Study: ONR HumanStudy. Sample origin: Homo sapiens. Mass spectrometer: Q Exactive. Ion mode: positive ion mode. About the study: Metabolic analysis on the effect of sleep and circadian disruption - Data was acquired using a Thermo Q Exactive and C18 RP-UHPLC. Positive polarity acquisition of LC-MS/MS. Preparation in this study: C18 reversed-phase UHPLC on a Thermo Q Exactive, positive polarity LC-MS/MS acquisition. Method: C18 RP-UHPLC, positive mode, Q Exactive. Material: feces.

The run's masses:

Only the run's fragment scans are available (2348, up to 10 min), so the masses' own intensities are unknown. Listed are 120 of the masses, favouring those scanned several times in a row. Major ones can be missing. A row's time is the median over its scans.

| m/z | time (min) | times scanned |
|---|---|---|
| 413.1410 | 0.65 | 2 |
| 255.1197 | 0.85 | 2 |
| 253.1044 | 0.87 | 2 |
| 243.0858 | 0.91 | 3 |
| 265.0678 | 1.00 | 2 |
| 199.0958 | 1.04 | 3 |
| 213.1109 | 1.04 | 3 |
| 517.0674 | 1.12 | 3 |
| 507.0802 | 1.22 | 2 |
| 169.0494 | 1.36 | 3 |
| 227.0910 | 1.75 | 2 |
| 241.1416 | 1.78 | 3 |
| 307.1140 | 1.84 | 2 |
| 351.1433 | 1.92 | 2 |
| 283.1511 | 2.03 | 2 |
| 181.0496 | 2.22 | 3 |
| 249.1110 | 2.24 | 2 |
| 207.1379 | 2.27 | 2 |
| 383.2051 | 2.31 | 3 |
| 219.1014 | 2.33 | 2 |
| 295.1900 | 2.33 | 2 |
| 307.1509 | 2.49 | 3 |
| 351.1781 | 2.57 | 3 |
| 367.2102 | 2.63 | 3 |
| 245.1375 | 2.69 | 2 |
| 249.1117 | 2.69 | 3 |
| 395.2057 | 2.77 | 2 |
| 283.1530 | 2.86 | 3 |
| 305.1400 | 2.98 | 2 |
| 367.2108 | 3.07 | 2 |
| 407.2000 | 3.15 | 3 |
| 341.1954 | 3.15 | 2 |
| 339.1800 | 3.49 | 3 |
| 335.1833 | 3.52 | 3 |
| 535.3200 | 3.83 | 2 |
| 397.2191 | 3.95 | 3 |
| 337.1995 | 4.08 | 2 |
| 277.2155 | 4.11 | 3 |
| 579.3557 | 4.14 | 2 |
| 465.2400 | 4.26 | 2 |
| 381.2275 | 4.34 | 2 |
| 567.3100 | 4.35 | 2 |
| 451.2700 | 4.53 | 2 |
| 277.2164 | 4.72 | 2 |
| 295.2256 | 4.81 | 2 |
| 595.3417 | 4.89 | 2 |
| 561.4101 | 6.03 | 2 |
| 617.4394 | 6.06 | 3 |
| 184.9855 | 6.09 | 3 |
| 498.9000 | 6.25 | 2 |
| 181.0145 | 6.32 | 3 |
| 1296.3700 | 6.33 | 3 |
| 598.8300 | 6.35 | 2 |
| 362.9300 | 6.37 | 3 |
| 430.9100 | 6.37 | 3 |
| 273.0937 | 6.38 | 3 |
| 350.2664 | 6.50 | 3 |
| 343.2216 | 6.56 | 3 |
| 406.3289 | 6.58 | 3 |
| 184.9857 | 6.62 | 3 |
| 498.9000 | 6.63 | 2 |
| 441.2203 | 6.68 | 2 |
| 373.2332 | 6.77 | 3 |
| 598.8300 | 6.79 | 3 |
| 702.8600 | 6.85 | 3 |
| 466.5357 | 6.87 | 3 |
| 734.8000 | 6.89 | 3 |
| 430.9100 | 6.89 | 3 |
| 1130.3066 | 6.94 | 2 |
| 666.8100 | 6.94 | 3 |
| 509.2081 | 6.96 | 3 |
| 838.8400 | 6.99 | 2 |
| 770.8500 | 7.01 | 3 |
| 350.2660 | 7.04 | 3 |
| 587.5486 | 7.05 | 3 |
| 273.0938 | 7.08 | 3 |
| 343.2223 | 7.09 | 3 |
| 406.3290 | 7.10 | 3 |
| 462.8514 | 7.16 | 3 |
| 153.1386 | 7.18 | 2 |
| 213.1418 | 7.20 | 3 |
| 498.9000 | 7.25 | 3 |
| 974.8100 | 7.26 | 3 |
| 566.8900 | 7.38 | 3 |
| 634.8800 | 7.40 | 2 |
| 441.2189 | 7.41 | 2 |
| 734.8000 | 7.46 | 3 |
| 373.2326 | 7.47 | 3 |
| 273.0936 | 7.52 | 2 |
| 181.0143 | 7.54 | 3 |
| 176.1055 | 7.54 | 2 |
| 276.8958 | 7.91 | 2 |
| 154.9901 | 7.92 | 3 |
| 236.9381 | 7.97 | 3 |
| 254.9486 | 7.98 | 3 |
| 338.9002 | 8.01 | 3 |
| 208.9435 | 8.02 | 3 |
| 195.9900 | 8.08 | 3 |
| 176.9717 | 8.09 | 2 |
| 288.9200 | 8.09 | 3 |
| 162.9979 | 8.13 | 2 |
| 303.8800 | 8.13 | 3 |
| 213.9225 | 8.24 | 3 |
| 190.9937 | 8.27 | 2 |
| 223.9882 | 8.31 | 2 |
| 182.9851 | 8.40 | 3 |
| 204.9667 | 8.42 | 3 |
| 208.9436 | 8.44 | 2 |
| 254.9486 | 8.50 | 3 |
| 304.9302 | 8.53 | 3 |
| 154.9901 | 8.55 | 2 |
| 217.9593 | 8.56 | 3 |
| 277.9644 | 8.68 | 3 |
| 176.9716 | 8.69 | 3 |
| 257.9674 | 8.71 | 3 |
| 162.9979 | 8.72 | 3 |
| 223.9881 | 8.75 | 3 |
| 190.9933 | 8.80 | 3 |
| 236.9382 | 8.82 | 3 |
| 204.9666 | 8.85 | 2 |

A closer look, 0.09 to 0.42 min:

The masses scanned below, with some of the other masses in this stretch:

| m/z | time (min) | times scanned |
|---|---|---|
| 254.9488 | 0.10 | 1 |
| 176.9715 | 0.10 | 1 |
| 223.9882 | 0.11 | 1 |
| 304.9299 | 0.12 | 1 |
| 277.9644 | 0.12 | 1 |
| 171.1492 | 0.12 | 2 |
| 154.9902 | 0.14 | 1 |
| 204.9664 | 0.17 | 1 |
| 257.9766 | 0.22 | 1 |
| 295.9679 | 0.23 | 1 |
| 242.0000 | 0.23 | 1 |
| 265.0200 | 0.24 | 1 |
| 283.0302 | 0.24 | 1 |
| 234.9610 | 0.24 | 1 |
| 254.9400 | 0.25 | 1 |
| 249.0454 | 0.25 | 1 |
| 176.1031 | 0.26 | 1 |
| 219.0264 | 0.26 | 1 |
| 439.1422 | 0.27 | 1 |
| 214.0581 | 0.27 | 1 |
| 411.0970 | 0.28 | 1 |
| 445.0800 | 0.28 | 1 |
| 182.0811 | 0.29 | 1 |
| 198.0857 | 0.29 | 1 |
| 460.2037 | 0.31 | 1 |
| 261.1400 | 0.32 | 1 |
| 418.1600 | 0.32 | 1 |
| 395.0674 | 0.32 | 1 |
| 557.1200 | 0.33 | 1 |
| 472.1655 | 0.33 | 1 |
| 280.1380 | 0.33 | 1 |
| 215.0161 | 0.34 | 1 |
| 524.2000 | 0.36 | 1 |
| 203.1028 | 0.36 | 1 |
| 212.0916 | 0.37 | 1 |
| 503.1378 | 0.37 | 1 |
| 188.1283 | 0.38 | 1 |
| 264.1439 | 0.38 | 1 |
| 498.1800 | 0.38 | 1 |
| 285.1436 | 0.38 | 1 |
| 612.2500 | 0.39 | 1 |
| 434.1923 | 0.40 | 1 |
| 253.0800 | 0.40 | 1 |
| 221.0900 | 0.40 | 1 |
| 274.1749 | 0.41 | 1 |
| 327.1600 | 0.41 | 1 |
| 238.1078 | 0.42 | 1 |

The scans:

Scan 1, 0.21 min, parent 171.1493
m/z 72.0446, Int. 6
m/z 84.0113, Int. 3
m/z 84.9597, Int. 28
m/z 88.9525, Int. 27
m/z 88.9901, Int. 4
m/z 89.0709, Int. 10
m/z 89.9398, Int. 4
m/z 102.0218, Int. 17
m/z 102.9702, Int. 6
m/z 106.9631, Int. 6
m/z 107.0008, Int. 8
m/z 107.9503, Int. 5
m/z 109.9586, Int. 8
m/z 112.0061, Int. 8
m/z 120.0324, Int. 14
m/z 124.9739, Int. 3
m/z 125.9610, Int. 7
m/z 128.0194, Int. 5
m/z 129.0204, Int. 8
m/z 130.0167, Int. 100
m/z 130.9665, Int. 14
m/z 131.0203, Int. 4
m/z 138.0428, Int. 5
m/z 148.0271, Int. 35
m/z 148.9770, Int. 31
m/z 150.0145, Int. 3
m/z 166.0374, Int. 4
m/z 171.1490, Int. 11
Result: The ion is C9H19N2O+. This scan alone may not settle the call. Some main peaks are unassigned, so the spectrum may be mixed.

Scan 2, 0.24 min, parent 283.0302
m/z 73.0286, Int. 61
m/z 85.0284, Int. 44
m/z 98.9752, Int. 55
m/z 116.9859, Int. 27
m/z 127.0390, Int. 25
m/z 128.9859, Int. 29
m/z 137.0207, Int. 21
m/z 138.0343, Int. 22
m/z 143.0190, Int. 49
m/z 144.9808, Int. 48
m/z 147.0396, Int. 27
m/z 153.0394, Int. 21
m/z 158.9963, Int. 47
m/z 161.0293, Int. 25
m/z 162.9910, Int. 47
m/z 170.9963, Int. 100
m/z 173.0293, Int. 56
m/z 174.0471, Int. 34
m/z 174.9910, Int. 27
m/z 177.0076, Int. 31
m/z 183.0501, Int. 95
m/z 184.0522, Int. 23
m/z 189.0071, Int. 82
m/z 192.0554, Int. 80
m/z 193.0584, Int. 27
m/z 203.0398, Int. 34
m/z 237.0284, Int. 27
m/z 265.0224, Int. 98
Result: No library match. No formula scored well. Fragments with one fitting formula: 73.0286 C3H5O2+.

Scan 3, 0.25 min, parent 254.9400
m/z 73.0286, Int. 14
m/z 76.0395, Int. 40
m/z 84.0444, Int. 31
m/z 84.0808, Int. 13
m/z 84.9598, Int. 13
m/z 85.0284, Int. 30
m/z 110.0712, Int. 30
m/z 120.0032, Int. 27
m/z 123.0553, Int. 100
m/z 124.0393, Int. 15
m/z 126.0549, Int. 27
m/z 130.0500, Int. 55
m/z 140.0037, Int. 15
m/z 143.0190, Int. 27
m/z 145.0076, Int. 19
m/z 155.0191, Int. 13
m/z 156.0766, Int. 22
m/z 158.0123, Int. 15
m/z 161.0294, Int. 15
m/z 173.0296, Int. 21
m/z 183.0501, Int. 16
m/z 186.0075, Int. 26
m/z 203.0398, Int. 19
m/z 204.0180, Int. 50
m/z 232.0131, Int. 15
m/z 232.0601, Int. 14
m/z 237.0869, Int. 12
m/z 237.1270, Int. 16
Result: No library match. No formula scored well.

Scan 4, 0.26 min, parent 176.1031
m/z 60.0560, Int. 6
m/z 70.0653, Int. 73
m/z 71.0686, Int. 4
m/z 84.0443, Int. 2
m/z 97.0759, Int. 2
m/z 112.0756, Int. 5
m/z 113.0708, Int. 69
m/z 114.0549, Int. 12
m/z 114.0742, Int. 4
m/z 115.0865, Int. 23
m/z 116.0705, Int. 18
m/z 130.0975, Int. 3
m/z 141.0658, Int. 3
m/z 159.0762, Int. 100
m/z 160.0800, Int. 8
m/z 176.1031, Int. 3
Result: C6H13N3O3, seen as [M+H]+. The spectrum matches Citrulline, NC(=O)NCCCC(N)C(=O)O (MSI level 2).
Peak assignments:
- 70.0653 C4H8N+
- 97.0759 C5H9N2+ (loss of CH5NO3)
- 113.0708 C5H9N2O+ (loss of CH5NO2)
- 114.0549 C5H8NO2+ (loss of CH6N2O)
- 115.0865 C5H11N2O+ (loss of CH3NO2)
- 116.0705 C5H10NO2+ from *CCCC(N)C(=O)O
- 130.0975 C5H12N3O+ (loss of CH2O2)
- 141.0658 C6H9N2O2+ (loss of H2O + NH3)
- 159.0762 C6H11N2O3+ (loss of NH3)
- 176.1031 C6H14N3O3+ (precursor)

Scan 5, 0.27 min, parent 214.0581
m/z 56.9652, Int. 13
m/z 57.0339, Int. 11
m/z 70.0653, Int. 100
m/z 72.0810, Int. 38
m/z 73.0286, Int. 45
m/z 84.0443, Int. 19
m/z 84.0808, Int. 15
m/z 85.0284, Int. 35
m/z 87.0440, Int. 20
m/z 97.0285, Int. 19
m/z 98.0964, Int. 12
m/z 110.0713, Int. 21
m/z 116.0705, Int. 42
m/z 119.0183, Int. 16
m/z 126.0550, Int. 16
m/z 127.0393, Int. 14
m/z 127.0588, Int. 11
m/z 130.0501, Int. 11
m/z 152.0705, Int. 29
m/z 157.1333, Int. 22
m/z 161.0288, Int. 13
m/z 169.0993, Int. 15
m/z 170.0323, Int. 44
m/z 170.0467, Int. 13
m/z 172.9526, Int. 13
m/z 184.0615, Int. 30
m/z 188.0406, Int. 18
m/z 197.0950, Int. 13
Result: Comes out with scan 4, and the two masses fit one molecule, C6H13N3O3, as [M+H]+ there and [M+K]+ here. Going by this scan only: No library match. No formula scored well. Fragments with one fitting formula: 73.0286 C3H5O2+, 57.0339 C3H5O+.

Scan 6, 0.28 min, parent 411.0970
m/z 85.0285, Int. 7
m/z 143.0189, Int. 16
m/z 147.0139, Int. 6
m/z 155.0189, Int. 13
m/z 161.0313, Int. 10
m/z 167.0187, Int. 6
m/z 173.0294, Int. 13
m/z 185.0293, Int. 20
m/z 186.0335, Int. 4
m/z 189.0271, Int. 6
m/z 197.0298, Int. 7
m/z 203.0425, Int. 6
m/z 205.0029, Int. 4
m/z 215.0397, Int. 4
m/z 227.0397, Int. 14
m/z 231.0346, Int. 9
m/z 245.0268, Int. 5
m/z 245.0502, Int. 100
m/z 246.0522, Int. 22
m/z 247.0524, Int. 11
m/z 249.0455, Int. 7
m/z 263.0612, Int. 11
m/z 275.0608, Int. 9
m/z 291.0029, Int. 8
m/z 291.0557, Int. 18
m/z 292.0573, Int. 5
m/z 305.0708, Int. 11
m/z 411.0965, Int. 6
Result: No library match. Tentative formulas, best first: C16H19N4O7S+ 0.27.

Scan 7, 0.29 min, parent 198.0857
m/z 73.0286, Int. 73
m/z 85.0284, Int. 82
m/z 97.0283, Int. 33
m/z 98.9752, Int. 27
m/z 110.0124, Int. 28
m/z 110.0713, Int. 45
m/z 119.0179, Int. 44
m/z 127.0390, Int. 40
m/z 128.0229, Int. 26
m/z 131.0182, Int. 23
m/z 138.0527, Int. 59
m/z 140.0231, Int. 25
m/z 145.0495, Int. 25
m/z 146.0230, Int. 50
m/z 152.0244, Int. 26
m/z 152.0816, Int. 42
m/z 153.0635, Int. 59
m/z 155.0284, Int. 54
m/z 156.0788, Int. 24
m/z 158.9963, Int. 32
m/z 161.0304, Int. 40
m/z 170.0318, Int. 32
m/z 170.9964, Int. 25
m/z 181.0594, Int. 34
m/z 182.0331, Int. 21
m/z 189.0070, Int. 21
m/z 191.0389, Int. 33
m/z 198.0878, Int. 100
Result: Elutes with scan 4, and the two masses fit one molecule, C6H13N3O3, as [M+H]+ there and [M+Na]+ here. Going by this scan only: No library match. No formula scored well. Losses from the precursor: NH3 to 181.0594, CH3NO to 153.0635, CH2O2 to 152.0816. Fragments with one fitting formula: 73.0286 C3H5O2+.

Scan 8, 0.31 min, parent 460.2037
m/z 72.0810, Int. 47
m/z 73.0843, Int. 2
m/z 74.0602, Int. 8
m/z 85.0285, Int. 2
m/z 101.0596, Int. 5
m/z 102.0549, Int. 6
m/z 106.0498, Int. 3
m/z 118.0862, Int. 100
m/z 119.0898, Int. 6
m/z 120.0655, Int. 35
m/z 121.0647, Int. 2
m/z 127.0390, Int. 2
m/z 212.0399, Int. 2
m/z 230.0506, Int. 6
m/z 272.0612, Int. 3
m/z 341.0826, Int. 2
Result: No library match. Tentative formulas, best first: C17H34NO13+ 0.31. Fragments with one fitting formula: 120.0655 C4H10NO3+, 118.0862 C5H12NO2+, 102.0549 C4H8NO2+, 74.0602 C3H8NO+, 72.0810 C4H10N+.

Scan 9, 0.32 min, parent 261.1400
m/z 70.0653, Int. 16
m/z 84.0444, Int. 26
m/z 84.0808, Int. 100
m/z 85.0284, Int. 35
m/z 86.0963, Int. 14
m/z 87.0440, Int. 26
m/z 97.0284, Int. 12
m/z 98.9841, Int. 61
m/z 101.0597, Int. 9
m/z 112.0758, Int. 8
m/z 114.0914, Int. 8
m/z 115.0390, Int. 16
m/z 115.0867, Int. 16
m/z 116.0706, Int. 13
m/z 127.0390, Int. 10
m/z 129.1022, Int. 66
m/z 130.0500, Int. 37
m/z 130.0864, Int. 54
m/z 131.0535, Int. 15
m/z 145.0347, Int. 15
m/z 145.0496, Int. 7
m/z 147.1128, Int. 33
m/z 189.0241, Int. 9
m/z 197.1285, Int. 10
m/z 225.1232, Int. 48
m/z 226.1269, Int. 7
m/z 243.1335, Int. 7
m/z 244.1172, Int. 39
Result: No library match. No formula scored well. Fragments with one fitting formula: 116.0706 C5H10NO2+, 115.0867 C5H11N2O+, 86.0963 C5H12N+, 84.0808 C5H10N+, 70.0653 C4H8N+.

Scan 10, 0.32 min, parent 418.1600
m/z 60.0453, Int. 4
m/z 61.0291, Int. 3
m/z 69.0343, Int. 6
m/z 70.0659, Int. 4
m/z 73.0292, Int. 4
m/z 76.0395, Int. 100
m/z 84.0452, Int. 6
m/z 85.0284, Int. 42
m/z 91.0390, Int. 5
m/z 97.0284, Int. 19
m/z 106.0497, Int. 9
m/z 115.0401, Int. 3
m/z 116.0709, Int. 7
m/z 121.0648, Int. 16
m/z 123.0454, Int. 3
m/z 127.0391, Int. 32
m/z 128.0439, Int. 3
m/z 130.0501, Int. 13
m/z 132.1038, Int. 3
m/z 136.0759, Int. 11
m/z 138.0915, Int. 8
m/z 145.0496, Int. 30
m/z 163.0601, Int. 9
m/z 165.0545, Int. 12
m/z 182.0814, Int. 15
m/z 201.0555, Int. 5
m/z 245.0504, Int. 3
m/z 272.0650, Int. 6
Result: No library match. Tentative formulas, best first: C20H24N3O7+ 0.15. Fragments with one fitting formula: 116.0709 C5H10NO2+, 106.0497 C3H8NO3+, 91.0390 C3H7O3+, 84.0452 C4H6NO+, 76.0395 C2H6NO2+.

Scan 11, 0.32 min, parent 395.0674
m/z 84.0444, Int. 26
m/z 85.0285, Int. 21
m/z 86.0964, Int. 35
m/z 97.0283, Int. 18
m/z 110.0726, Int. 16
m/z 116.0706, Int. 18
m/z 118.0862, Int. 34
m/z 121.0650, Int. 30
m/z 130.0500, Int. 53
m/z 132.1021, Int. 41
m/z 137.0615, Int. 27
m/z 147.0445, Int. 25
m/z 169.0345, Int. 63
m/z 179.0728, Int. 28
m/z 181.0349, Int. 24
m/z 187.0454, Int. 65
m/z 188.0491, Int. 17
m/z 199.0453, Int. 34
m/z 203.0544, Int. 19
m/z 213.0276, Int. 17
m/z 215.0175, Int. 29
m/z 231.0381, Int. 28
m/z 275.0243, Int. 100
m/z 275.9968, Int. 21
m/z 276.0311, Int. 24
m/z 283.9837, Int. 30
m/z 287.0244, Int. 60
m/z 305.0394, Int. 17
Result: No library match. No formula scored well. Fragments with one fitting formula: 118.0862 C5H12NO2+, 116.0706 C5H10NO2+, 86.0964 C5H12N+.

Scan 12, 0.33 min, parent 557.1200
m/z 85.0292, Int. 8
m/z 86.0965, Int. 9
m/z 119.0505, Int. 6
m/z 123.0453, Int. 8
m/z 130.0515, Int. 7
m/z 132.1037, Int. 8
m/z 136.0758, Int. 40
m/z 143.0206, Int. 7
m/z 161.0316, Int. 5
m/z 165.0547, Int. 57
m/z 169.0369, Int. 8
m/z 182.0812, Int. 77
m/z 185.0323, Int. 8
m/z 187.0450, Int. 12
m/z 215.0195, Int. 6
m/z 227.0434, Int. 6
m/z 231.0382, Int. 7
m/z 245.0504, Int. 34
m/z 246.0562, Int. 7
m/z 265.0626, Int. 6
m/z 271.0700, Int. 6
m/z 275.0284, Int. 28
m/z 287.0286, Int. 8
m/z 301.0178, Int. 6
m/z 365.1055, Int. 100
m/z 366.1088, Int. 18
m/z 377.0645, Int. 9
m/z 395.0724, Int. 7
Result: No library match. No formula scored well. Fragments with one fitting formula: 86.0965 C5H12N+, 85.0292 C4H5O2+.

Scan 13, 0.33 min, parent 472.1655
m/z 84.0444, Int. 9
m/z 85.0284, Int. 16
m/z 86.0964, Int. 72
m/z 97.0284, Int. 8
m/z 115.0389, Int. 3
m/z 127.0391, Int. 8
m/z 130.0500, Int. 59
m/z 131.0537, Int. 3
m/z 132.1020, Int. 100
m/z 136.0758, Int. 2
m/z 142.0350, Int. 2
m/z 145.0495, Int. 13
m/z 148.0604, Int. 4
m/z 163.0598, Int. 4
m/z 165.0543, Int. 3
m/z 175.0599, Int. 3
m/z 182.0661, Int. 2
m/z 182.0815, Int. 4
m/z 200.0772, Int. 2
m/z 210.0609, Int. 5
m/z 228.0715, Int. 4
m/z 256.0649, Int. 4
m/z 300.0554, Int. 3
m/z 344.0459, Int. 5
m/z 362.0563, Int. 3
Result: Tentative composition C17H30NO14+.
Peak assignments:
- 84.0444 C4H6NO+
- 85.0284 C4H5O2+
- 86.0964 C5H12N+
- 97.0284 C5H5O2+
- 127.0391 C6H7O3+
- 130.0500 C5H8NO3+
- 132.1020 C6H14NO2+
- 145.0495 C6H9O4+
- 210.0609 C6H12NO7+
- 256.0649 C7H14NO9+
- 344.0459 C9H14NO13+

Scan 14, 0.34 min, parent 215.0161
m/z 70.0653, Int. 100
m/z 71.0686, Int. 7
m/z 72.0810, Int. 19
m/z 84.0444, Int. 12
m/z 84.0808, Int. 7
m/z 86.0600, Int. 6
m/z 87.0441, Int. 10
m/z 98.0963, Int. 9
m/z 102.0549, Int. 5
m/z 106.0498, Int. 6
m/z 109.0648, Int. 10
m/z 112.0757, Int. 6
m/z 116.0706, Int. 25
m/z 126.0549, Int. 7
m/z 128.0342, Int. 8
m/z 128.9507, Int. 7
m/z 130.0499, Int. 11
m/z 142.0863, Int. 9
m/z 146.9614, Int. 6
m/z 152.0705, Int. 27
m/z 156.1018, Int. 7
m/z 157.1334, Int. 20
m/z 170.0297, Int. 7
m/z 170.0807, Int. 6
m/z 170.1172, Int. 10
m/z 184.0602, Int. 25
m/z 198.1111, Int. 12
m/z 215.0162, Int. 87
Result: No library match. No formula scored well. Fragments with one fitting formula: 87.0441 C4H7O2+.

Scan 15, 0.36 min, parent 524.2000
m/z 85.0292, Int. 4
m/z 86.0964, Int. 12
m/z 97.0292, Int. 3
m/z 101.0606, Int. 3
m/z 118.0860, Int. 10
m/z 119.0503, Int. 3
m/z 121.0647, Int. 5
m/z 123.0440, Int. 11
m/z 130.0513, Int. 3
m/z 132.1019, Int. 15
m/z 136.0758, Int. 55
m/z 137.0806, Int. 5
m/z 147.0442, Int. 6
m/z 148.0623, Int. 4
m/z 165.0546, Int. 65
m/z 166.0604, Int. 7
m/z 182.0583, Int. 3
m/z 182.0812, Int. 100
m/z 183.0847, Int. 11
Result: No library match. No formula scored well. Fragments with one fitting formula: 118.0860 C5H12NO2+, 86.0964 C5H12N+.

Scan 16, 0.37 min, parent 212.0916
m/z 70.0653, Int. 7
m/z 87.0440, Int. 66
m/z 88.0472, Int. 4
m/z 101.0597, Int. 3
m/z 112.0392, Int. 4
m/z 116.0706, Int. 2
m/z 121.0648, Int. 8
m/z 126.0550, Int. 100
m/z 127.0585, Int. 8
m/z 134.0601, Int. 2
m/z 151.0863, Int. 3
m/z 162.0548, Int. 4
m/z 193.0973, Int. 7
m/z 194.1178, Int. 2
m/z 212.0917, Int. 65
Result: Likely formula C10H13NO4 ([M+H]+, ion C10H14NO4+).
Ranked candidates for C10H13NO4 [M+H]+:
- 4-(3-hydroxy-2-methyl-4-oxo-1-pyridinyl)butanoic acid, Cc1c(O)c(=O)ccn1CCCC(=O)O, p=0.12
- 4-[5-hydroxy-2-(hydroxymethyl)pyridin-1-ium-1-yl]butanoate, O=C([O-])CCC[n+]1cc(O)ccc1CO, p=0.04
- something else, p=0.84
Peak assignments:
- 70.0653 C4H8N+
- 87.0440 C4H7O2+
- 112.0392 C5H6NO2+
- 121.0648 C8H9O+ (loss of C2H5NO3)
- 126.0550 C6H8NO2+ (loss of C4H6O2)
- 212.0917 C10H14NO4+ (precursor)

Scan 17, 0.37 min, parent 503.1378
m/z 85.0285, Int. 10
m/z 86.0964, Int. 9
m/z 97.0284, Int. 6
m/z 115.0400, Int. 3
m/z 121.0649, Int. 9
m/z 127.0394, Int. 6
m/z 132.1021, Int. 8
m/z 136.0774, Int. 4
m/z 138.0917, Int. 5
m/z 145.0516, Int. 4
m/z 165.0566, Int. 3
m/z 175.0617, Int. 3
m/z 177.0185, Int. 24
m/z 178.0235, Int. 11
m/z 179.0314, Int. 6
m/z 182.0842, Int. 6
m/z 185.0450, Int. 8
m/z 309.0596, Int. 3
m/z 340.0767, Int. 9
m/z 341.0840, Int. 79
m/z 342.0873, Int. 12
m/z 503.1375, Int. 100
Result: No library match. No formula scored well. Losses from the precursor: C6H10O5 to 341.0840. Fragments with one fitting formula: 86.0964 C5H12N+.

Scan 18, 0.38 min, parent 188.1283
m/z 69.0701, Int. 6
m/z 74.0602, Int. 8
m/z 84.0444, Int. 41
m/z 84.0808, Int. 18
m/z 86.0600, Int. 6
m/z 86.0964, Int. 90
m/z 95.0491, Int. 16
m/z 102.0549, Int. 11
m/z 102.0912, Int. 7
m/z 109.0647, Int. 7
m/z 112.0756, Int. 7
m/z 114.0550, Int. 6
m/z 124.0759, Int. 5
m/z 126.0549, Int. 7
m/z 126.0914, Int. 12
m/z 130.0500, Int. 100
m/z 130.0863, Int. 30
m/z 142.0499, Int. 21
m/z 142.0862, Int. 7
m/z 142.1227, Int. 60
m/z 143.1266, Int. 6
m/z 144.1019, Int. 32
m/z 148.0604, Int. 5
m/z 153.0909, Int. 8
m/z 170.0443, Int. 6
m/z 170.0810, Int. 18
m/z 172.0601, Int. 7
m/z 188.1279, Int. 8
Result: Likely formula C9H17NO3 ([M+H]+, ion C9H18NO3+). Likely class: Carboxylic acids and derivatives.
Peak assignments:
- 69.0701 C5H9+
- 74.0602 C3H8NO+
- 84.0444 C4H6NO+
- 84.0808 C5H10N+
- 86.0600 C4H8NO+
- 86.0964 C5H12N+
- 95.0491 C6H7O+
- 102.0549 C4H8NO2+ (loss of C5H10O)
- 102.0912 C5H12NO+ (loss of C4H6O2)
- 109.0647 C7H9O+
- 112.0756 C6H10NO+ (loss of C3H8O2)
- 114.0550 C5H8NO2+ (loss of C4H10O)
- 124.0759 C7H10NO+
- 126.0549 C6H8NO2+
- 126.0914 C7H12NO+ (loss of C2H6O2)
- 130.0500 C5H8NO3+ (loss of C4H10)
- 130.0863 C6H12NO2+ (loss of C3H6O)
- 142.0862 C7H12NO2+ (loss of C2H6O)
- 142.1227 C8H16NO+ (loss of CH2O2)
- 144.1019 C7H14NO2+ (loss of C2H4O)
- 153.0909 C9H13O2+ (loss of H2O + NH3)
- 188.1279 C9H18NO3+ (precursor)

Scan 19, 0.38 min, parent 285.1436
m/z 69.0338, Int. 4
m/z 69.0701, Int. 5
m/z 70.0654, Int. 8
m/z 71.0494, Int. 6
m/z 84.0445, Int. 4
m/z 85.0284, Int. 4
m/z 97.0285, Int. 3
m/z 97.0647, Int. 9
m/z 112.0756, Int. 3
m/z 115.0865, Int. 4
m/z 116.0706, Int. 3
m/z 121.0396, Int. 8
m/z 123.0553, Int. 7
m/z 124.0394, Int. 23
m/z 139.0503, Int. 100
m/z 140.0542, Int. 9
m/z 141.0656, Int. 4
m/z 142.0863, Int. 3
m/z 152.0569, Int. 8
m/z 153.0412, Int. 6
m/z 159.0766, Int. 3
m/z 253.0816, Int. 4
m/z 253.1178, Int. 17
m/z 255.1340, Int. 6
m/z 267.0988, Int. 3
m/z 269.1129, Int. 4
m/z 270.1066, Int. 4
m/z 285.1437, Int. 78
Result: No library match. Tentative formulas, best first: C13H21N2O5+ 0.24. Losses from the precursor: CH4O to 253.1178. Fragments with one fitting formula: 70.0654 C4H8N+, 69.0701 C5H9+.

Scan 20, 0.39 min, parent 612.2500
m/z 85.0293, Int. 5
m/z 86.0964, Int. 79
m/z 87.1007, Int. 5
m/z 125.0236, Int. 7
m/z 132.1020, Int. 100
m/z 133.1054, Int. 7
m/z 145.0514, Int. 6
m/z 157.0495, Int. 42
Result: Tentative composition C25H42NO16+. Likely class: Carboxylic acids and derivatives.
Peak assignments:
- 85.0293 C4H5O2+
- 86.0964 C5H12N+
- 125.0236 C6H5O3+
- 132.1020 C6H14NO2+
- 157.0495 C7H9O4+

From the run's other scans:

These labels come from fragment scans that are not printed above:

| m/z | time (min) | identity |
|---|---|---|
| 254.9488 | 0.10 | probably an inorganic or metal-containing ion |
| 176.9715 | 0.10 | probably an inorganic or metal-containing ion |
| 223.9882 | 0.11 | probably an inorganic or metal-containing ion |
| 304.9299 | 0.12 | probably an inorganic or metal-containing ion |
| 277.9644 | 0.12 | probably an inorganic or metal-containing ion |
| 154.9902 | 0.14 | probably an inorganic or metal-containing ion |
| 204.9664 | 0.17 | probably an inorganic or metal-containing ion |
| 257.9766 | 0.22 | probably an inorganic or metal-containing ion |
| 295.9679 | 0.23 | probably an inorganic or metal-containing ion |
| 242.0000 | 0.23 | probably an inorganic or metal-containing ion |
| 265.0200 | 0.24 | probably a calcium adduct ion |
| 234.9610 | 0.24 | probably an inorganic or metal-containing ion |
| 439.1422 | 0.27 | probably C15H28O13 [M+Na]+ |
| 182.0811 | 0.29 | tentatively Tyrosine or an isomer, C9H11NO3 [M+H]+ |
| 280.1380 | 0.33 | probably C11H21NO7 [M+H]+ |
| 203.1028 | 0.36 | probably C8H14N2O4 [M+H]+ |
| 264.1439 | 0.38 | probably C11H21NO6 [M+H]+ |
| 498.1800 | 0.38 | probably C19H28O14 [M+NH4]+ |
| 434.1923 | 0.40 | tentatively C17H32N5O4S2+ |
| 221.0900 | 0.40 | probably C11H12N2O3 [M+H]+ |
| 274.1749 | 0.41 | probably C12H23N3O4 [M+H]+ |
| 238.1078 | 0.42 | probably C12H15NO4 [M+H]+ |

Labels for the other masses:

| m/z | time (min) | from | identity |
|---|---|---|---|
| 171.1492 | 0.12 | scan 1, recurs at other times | probably C9H19N2O+ (the spectrum may be mixed) (perhaps background, or a peak's tail) |
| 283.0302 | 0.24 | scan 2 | unassigned |
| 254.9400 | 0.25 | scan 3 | unassigned |
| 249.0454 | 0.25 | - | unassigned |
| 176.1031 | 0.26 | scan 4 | putatively Citrulline, C6H13N3O3 [M+H]+ |
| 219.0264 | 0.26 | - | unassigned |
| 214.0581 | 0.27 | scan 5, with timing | probably [M+K]+ of the molecule that gives 176.1031 (putatively Citrulline) |
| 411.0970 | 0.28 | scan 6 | unassigned |
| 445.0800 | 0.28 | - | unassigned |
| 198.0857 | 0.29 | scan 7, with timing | probably [M+Na]+ of the molecule that gives 176.1031 (putatively Citrulline) |
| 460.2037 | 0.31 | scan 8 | unassigned |
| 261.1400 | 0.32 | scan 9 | unassigned |
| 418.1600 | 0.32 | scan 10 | unassigned |
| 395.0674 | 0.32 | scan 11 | unassigned |
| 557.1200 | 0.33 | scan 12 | unassigned |
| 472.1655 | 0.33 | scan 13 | tentatively C17H30NO14+ |
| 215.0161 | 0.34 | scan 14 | unassigned |
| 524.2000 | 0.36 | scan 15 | unassigned |
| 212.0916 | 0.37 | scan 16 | probably C10H13NO4 [M+H]+ |
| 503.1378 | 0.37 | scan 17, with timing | probably [M+Na]+ of the molecule that gives 498.1800 (C19H28O14) |
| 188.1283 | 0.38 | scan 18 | probably C9H17NO3 [M+H]+ |
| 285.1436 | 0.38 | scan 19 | unassigned |
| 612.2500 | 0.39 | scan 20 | tentatively C25H42NO16+ |
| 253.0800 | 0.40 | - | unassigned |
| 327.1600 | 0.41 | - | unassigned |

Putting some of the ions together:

- At 0.26 min, 3 masses probably come from one molecule, putatively Citrulline (C6H13N3O3): 176.1031 [M+H]+, 198.0857 [M+Na]+ and 214.0581 [M+K]+.
- At 0.38 min, 2 masses probably come from one molecule, C19H28O14: 498.1800 [M+NH4]+ and 503.1378 [M+Na]+.